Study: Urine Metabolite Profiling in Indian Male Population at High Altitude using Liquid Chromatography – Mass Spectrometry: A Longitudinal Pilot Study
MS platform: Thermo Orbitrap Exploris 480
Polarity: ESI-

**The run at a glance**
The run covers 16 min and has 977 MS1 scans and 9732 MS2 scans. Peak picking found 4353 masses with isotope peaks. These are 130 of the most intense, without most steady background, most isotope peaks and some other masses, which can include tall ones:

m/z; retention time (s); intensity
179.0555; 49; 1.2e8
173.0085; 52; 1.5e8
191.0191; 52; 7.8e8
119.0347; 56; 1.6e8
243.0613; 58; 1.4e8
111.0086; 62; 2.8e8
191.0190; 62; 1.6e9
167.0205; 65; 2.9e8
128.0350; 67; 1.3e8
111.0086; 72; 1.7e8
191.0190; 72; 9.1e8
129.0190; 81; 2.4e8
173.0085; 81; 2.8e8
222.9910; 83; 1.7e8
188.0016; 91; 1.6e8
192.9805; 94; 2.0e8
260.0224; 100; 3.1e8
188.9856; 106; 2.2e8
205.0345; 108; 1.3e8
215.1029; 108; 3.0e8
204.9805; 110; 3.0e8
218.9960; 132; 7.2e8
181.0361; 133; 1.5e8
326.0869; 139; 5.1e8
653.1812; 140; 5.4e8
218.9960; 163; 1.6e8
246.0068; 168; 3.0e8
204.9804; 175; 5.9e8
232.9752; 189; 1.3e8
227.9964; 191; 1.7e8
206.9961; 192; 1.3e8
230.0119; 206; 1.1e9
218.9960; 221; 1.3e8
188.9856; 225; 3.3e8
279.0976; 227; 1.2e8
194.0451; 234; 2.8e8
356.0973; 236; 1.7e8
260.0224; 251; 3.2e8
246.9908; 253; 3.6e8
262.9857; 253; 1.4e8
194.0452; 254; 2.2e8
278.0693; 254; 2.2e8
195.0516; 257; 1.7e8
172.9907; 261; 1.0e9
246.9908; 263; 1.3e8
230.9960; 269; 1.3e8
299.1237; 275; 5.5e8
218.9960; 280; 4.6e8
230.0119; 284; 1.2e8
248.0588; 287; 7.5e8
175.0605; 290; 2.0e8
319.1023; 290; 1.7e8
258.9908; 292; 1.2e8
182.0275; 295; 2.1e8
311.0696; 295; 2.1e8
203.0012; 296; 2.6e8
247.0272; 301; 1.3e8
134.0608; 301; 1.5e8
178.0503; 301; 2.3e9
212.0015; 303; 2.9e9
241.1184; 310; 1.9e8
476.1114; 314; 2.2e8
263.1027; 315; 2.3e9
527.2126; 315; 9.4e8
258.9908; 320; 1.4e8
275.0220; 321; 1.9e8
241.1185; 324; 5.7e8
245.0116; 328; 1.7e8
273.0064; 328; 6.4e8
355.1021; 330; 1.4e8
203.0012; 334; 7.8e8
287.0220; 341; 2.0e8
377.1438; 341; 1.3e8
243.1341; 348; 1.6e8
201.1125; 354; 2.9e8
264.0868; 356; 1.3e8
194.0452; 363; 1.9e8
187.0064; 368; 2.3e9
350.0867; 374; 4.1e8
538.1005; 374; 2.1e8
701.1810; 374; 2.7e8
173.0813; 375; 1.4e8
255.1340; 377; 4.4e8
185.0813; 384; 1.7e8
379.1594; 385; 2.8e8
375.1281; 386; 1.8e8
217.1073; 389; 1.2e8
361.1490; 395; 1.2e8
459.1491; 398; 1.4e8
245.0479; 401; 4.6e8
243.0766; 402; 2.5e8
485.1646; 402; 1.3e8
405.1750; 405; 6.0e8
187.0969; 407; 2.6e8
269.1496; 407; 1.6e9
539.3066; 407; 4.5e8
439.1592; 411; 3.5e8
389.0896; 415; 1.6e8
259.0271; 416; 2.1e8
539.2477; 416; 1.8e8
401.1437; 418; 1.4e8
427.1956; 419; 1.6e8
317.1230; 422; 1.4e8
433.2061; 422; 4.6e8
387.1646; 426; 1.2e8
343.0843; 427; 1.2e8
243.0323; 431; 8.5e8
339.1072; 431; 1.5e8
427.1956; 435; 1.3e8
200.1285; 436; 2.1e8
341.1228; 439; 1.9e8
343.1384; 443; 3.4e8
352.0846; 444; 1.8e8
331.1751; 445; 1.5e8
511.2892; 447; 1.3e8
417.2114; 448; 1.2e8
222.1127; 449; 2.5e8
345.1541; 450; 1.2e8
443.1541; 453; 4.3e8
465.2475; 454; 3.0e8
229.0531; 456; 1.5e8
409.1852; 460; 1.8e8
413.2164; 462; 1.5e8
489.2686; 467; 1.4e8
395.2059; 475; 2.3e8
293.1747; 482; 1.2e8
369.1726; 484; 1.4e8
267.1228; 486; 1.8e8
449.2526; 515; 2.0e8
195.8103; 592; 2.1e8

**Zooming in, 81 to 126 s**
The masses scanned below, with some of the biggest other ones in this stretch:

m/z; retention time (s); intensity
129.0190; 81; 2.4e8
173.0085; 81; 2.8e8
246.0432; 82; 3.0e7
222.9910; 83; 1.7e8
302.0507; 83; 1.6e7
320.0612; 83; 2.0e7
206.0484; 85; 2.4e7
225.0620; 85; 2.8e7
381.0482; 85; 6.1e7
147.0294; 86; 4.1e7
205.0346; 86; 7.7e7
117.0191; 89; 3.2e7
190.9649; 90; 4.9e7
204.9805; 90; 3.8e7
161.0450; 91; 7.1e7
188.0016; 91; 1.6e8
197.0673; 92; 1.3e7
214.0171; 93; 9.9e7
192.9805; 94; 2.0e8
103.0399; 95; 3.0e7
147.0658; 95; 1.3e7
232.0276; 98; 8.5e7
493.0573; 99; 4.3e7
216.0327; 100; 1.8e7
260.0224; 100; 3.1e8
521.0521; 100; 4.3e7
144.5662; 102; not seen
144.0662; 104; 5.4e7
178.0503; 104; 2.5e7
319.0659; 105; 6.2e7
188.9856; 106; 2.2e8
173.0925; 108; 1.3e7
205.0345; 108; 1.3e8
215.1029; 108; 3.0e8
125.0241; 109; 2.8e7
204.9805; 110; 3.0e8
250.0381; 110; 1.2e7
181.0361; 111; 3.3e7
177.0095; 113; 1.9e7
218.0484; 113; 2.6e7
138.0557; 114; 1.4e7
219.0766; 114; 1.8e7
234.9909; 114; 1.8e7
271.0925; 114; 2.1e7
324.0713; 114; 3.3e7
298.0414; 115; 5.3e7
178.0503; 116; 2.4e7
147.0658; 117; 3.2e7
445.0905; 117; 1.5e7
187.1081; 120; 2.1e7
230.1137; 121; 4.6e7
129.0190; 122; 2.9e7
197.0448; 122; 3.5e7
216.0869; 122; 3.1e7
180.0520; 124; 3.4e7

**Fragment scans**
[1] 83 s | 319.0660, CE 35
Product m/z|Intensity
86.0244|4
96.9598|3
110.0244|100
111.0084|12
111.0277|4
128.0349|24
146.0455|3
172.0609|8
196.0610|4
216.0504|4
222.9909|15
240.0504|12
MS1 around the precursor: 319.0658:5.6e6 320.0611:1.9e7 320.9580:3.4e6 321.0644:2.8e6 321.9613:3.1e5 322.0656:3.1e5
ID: Reads as magnesium adduct ion (MgC11H18NO6Cl-). Estimated probability 0.50.

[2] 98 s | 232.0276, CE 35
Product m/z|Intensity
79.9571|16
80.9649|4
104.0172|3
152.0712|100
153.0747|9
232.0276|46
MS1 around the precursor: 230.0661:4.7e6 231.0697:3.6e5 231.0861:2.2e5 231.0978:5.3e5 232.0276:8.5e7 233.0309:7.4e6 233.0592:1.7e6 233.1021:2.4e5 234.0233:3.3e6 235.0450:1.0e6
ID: Composition C8H10NO5S-; not identified further. Estimated probability 1.00.

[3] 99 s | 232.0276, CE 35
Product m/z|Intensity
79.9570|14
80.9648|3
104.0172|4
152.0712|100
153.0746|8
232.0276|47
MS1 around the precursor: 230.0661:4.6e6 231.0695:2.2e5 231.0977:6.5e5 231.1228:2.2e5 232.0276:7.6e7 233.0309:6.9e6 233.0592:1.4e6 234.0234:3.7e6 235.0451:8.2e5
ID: Composition C8H10NO5S-; not identified further. Estimated probability 1.00.

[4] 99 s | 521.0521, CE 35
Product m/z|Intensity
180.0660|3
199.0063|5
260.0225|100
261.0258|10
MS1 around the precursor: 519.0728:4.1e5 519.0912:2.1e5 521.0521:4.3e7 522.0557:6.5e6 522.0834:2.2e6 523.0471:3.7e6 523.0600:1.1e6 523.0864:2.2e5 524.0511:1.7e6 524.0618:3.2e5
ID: Fragments: 260.0225 C9H10NO6S-, 199.0063 C8H7O4S-. Composition C18H21N2O12S2-; not identified further. Estimated probability 0.99. Class: Carboxylic acids and derivatives.

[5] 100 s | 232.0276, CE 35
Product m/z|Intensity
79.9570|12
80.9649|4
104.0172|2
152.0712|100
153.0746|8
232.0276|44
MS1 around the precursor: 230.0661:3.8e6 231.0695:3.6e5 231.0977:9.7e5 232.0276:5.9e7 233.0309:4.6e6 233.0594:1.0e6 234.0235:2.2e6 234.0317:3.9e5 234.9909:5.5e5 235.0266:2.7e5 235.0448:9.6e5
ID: Composition C8H10NO5S-; not identified further. Estimated probability 1.00.

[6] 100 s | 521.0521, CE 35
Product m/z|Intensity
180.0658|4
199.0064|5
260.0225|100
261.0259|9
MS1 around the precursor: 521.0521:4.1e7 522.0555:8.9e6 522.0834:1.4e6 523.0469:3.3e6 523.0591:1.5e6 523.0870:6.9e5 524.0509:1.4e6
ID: Assigned product ions: 260.0225 C9H10NO6S-, 199.0064 C8H7O4S-. Composition C18H21N2O12S2-; not identified further. Estimated probability 0.99. Class: Carboxylic acids and derivatives.

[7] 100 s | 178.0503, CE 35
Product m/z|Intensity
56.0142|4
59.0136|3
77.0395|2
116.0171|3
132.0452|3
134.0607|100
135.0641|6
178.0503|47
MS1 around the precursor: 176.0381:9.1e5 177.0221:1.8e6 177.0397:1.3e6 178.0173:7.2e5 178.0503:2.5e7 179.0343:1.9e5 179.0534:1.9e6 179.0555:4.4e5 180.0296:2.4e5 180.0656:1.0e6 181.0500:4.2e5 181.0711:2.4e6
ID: Composition C9H8NO3-; not identified further. Estimated probability 1.00.

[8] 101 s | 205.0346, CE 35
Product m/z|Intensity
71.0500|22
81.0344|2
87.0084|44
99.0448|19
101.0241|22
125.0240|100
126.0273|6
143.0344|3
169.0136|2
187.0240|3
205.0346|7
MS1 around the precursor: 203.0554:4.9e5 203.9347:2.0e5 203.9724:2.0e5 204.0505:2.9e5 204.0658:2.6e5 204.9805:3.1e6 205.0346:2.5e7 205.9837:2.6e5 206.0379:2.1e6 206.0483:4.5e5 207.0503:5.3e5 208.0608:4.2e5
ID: Assigned ions: 125.0240 C6H5O3-, 101.0241 C4H5O3-, 87.0084 C3H3O3-, 71.0500 C4H7O-. 2-methylcitrate, C7H10O7, [M-H]-, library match (level 2). SMILES CC(C(=O)O)C(O)(CC(=O)O)C(=O)O. Compound class: Organic acids and derivatives / Carboxylic acids and derivatives.

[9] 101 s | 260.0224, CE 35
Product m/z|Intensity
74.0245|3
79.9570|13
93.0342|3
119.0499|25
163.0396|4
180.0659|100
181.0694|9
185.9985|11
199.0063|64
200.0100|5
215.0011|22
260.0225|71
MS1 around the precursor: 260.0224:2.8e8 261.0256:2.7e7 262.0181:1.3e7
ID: Assigned ions: 215.0011 C8H7O5S-, 199.0063 C8H7O4S-, 180.0659 C9H10NO3-, 119.0499 C8H7O-. Composition C9H10NO6S-; not identified further. Estimated probability 1.00.

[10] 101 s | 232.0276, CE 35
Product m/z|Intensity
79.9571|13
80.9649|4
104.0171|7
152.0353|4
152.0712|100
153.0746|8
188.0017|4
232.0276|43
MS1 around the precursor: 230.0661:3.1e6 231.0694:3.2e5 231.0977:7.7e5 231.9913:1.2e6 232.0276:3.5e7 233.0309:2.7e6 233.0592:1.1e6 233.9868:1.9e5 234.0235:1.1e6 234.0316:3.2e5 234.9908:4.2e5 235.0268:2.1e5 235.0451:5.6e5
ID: Fragments: 188.0017 C6H6NO4S-, 152.0712 C8H10NO2-, 104.0171 C3H6NOS-, 80.9649 HO3S-. Composition C8H10NO5S-; not identified further. Estimated probability 1.00.

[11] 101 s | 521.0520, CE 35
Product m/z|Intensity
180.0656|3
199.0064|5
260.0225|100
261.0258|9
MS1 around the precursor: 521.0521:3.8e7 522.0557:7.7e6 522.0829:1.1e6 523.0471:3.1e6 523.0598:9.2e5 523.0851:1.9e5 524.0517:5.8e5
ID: Fragment formulas: 260.0225 C9H10NO6S-, 199.0064 C8H7O4S-. Composition C18H21N2O12S2-; not identified further. Estimated probability 0.99. Class: Carboxylic acids and derivatives.

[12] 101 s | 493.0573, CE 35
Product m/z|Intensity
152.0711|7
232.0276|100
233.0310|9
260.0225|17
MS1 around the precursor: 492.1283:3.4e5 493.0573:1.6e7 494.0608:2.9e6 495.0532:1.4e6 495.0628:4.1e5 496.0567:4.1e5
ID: Fragments: 260.0225 C9H10NO6S-, 232.0276 C8H10NO5S-, 152.0711 C8H10NO2-. Best formula C17H22N2O11S2 as [M-H]-; not identified further.

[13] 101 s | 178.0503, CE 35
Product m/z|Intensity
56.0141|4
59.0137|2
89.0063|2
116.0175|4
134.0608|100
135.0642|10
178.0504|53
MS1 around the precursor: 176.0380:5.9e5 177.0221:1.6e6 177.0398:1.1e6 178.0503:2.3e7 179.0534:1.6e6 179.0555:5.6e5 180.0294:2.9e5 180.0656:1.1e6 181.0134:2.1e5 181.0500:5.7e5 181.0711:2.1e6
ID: Fragment formulas: 134.0608 C8H8NO-, 56.0141 C2H2NO-. Composition C9H8NO3-; not identified further. Estimated probability 1.00.

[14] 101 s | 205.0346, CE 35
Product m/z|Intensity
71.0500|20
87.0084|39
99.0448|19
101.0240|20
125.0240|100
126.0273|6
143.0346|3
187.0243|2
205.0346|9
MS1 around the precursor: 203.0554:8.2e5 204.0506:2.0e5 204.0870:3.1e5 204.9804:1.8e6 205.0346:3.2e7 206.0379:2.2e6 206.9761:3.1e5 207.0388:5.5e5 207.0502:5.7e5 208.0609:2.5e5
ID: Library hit: 2-methylcitrate; C7H10O7; [M-H]-; CC(C(=O)O)C(O)(CC(=O)O)C(=O)O. Compound class: Carboxylic acids and derivatives.

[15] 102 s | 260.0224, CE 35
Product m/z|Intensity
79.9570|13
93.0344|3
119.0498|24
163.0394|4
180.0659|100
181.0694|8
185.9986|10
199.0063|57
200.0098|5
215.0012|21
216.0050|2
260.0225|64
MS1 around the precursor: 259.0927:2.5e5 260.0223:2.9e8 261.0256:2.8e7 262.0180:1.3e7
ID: Assigned ions: 215.0012 C8H7O5S-, 199.0063 C8H7O4S-, 180.0659 C9H10NO3-, 119.0498 C8H7O-. Composition C9H10NO6S-; not identified further. Estimated probability 1.00.

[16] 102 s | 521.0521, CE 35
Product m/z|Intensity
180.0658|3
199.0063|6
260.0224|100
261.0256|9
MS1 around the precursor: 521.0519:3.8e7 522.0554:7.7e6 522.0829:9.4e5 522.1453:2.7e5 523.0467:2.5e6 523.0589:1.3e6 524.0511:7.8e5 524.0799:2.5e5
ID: Fragment formulas: 260.0224 C9H10NO6S-, 199.0063 C8H7O4S-. Composition C18H21N2O12S2-; not identified further. Estimated probability 0.99. Class: Carboxylic acids and derivatives.

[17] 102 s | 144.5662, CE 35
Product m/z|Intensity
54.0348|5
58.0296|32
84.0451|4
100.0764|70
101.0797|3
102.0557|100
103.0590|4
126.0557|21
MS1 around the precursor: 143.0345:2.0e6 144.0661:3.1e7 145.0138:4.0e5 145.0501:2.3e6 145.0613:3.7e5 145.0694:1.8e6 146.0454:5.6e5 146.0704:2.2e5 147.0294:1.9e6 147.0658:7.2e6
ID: No formula scored well. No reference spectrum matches.

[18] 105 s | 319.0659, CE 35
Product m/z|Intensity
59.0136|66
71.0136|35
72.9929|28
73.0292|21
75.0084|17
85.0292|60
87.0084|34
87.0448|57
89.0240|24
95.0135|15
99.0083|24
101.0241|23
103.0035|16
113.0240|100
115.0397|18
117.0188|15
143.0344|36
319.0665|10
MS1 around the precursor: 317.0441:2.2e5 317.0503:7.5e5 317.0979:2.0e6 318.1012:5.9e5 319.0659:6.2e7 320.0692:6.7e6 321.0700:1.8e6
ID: Assigned product ions: 113.0240 C5H5O3-, 59.0136 C2H3O2-. Likely formula C12H16O10 ([M-H]-, ion C12H15O10-). Estimated probability 0.99. Class: Organooxygen compounds.

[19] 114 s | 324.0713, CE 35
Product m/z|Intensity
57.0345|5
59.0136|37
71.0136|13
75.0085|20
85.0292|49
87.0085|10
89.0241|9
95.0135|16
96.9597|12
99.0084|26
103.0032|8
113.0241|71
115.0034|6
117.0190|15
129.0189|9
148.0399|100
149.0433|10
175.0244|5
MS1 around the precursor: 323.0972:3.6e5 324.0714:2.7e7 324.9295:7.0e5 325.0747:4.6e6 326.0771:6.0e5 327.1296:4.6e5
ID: Fragments: 148.0399 C8H6NO2-, 113.0241 C5H5O3-, 85.0292 C4H5O2-, 59.0136 C2H3O2-. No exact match. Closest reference: Acetaminophen glucuronide, CC(O)=Nc1ccc(OC2OC(C(=O)O)C(O)C(O)C2O)cc1 ([M-H]- 326.0881), shifted by -2.0157 (-H2). Formula C14H15NO8, [M-H]-.

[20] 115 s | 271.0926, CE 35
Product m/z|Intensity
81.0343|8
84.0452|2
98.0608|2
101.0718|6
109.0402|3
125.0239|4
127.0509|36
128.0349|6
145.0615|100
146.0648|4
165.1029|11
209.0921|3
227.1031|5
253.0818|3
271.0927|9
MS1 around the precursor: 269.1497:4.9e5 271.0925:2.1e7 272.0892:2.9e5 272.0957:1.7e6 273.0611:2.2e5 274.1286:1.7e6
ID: Fragments: 165.1029 C9H13N2O-, 145.0615 C5H9N2O3-, 128.0349 C5H6NO3-, 127.0509 C5H7N2O2-, 101.0718 C4H9N2O-, 81.0343 C5H5O-. Likely formula C11H16N2O6 ([M-H]-, ion C11H15N2O6-). Estimated probability 0.99. Class: Carboxylic acids and derivatives.

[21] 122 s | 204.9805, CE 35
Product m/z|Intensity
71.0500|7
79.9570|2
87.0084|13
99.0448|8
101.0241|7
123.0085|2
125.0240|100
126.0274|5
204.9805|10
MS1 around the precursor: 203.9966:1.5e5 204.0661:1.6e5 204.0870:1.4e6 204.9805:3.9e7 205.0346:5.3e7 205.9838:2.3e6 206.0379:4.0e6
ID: Assigned ions: 125.0240 C6H5O3-, 101.0241 C4H5O3-, 87.0084 C3H3O3-. Likely formula C6H6O6S ([M-H]-, ion C6H5O6S-). Estimated probability 0.97. Class: Organic sulfuric acids and derivatives.
Candidates for C6H6O6S [M-H]-, with the chance of each:
  Pyrogallol-2-O-sulfate, O=S(=O)(O)Oc1c(O)cccc1O, p=0.06
  4-hydroxycatechol sulfate, O=S(=O)(O)Oc1cc(O)ccc1O, p=0.06
  Pyrogallol-1-O-sulphate, O=S(=O)(O)Oc1cccc(O)c1O, p=0.04
  (3,4-dihydroxyphenyl) hydrogen sulfate, O=S(=O)(O)Oc1ccc(O)c(O)c1 (in silico), p=0.04
  other, p=0.80

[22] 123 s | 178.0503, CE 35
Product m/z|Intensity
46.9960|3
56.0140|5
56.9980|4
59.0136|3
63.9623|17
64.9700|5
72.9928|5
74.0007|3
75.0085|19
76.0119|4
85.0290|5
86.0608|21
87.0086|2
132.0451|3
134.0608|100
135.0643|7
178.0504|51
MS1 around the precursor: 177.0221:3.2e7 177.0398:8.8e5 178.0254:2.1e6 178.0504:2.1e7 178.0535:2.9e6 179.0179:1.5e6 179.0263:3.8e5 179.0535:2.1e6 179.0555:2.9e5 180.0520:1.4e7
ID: Fragments: 134.0608 C8H8NO-, 75.0085 C2H3O3-, 72.9928 C2HO3-, 56.0140 C2H2NO-. Composition C9H8NO3-; not identified further. Estimated probability 1.00.

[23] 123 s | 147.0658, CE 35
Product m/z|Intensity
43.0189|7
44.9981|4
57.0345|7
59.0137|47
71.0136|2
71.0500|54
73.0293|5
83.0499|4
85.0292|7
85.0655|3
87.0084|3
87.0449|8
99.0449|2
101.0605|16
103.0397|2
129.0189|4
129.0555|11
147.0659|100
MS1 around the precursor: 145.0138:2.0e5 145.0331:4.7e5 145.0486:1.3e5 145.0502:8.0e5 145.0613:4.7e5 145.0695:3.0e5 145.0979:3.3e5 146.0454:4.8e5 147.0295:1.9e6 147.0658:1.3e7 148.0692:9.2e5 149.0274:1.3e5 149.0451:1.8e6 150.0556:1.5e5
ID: Assigned ions: 101.0605 C5H9O2-, 71.0500 C4H7O-, 59.0137 C2H3O2-. Composition C6H11O4-; not identified further. Estimated probability 1.00.

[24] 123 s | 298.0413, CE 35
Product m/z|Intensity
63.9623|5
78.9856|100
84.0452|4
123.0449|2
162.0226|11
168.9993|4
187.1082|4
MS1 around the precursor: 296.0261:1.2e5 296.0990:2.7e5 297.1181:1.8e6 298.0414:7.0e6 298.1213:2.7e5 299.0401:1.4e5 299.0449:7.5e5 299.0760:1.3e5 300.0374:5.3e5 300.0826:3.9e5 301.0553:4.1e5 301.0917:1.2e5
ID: Peaks explained: 162.0226 C5H8NO3S-, 78.9856 CH3O2S-. Likely formula C9H17NO6S2 ([M-H]-, ion C9H16NO6S2-). Estimated probability 0.99. Class: Carboxylic acids and derivatives.
Candidates for C9H17NO6S2 [M-H]-, with the chance of each:
  CC(=O)NC(CSCCC(O)S(C)(=O)=O)C(=O)O (in silico), p=0.13
  other, p=0.87

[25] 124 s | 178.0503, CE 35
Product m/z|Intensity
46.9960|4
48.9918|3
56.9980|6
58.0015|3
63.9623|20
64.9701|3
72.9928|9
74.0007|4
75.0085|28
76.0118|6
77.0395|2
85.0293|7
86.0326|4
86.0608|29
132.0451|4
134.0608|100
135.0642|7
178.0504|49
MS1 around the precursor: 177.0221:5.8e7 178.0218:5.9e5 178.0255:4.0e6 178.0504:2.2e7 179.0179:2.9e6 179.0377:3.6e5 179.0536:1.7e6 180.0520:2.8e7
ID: Peaks explained: 134.0608 C8H8NO-, 85.0293 C4H5O2-, 75.0085 C2H3O3-, 72.9928 C2HO3-. Composition C9H8NO3-; not identified further. Estimated probability 1.00.

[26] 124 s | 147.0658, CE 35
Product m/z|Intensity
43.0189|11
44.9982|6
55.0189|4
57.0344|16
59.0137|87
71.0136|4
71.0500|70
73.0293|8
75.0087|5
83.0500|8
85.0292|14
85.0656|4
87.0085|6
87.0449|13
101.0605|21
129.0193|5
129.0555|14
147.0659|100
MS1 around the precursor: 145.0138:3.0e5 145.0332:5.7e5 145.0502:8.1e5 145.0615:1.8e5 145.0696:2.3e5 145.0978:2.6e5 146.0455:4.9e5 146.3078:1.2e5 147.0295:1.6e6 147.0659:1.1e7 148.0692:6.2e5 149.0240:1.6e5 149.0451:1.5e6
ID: Fragment formulas: 101.0605 C5H9O2-, 71.0500 C4H7O-, 59.0137 C2H3O2-, 57.0344 C3H5O-. Composition C6H11O4-; not identified further. Estimated probability 1.00.

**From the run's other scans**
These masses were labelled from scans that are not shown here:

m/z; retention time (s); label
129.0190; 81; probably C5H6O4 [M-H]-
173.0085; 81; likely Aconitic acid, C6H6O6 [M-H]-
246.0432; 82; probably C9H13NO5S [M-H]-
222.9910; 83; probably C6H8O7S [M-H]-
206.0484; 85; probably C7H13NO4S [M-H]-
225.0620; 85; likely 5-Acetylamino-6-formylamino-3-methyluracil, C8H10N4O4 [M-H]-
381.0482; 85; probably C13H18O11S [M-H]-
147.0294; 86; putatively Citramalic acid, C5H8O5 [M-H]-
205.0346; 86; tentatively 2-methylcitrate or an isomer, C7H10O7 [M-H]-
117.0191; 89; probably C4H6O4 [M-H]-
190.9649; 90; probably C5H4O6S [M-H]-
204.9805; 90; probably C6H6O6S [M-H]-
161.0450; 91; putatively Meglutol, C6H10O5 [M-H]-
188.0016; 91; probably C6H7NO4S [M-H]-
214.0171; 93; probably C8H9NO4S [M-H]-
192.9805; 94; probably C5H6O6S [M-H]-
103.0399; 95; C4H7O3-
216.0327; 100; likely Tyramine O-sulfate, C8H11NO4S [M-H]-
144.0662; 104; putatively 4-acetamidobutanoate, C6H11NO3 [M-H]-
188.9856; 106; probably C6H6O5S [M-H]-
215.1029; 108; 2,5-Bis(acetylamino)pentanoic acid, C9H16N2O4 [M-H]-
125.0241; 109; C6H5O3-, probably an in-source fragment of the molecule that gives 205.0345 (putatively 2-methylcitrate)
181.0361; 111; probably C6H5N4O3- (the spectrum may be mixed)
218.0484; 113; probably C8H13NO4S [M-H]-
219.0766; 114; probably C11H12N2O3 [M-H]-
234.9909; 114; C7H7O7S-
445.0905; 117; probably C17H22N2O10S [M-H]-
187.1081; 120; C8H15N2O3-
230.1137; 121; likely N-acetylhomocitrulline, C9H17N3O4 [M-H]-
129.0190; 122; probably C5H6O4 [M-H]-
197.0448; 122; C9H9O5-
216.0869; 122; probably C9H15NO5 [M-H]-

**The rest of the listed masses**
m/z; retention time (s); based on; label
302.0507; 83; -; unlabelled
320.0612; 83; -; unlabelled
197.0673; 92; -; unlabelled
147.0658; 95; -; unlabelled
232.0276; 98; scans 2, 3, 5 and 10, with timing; C8H10NO5S-, probably an in-source fragment of the molecule that gives 493.0573 (C17H22N2O11S2)
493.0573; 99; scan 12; probably C17H22N2O11S2 [M-H]-
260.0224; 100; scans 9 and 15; C9H10NO6S-
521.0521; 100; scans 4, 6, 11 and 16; C18H21N2O12S2-
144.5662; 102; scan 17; unlabelled
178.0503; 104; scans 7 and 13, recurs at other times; C9H8NO3- (perhaps background, or a peak's tail)
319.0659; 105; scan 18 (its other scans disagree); probably C12H16O10 [M-H]-
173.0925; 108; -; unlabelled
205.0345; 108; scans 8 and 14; putatively 2-methylcitrate, C7H10O7 [M-H]-
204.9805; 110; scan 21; probably C6H6O6S [M-H]-
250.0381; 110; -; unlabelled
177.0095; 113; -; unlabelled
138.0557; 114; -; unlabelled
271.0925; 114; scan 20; probably C11H16N2O6 [M-H]-
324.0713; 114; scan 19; probably C14H15NO8 [M-H]-
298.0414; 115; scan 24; probably C9H17NO6S2 [M-H]-
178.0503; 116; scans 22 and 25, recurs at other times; C9H8NO3- (perhaps background, or a peak's tail)
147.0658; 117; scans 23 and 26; C6H11O4-
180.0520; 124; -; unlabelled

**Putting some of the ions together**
- At 99 s, 2 masses probably come from one molecule, C17H22N2O11S2: 493.0573 [M-H]- and 232.0276 fragment.
- At 108 s, 2 masses probably come from one molecule, putatively 2-methylcitrate (C7H10O7): 205.0345 [M-H]- and 125.0241 fragment.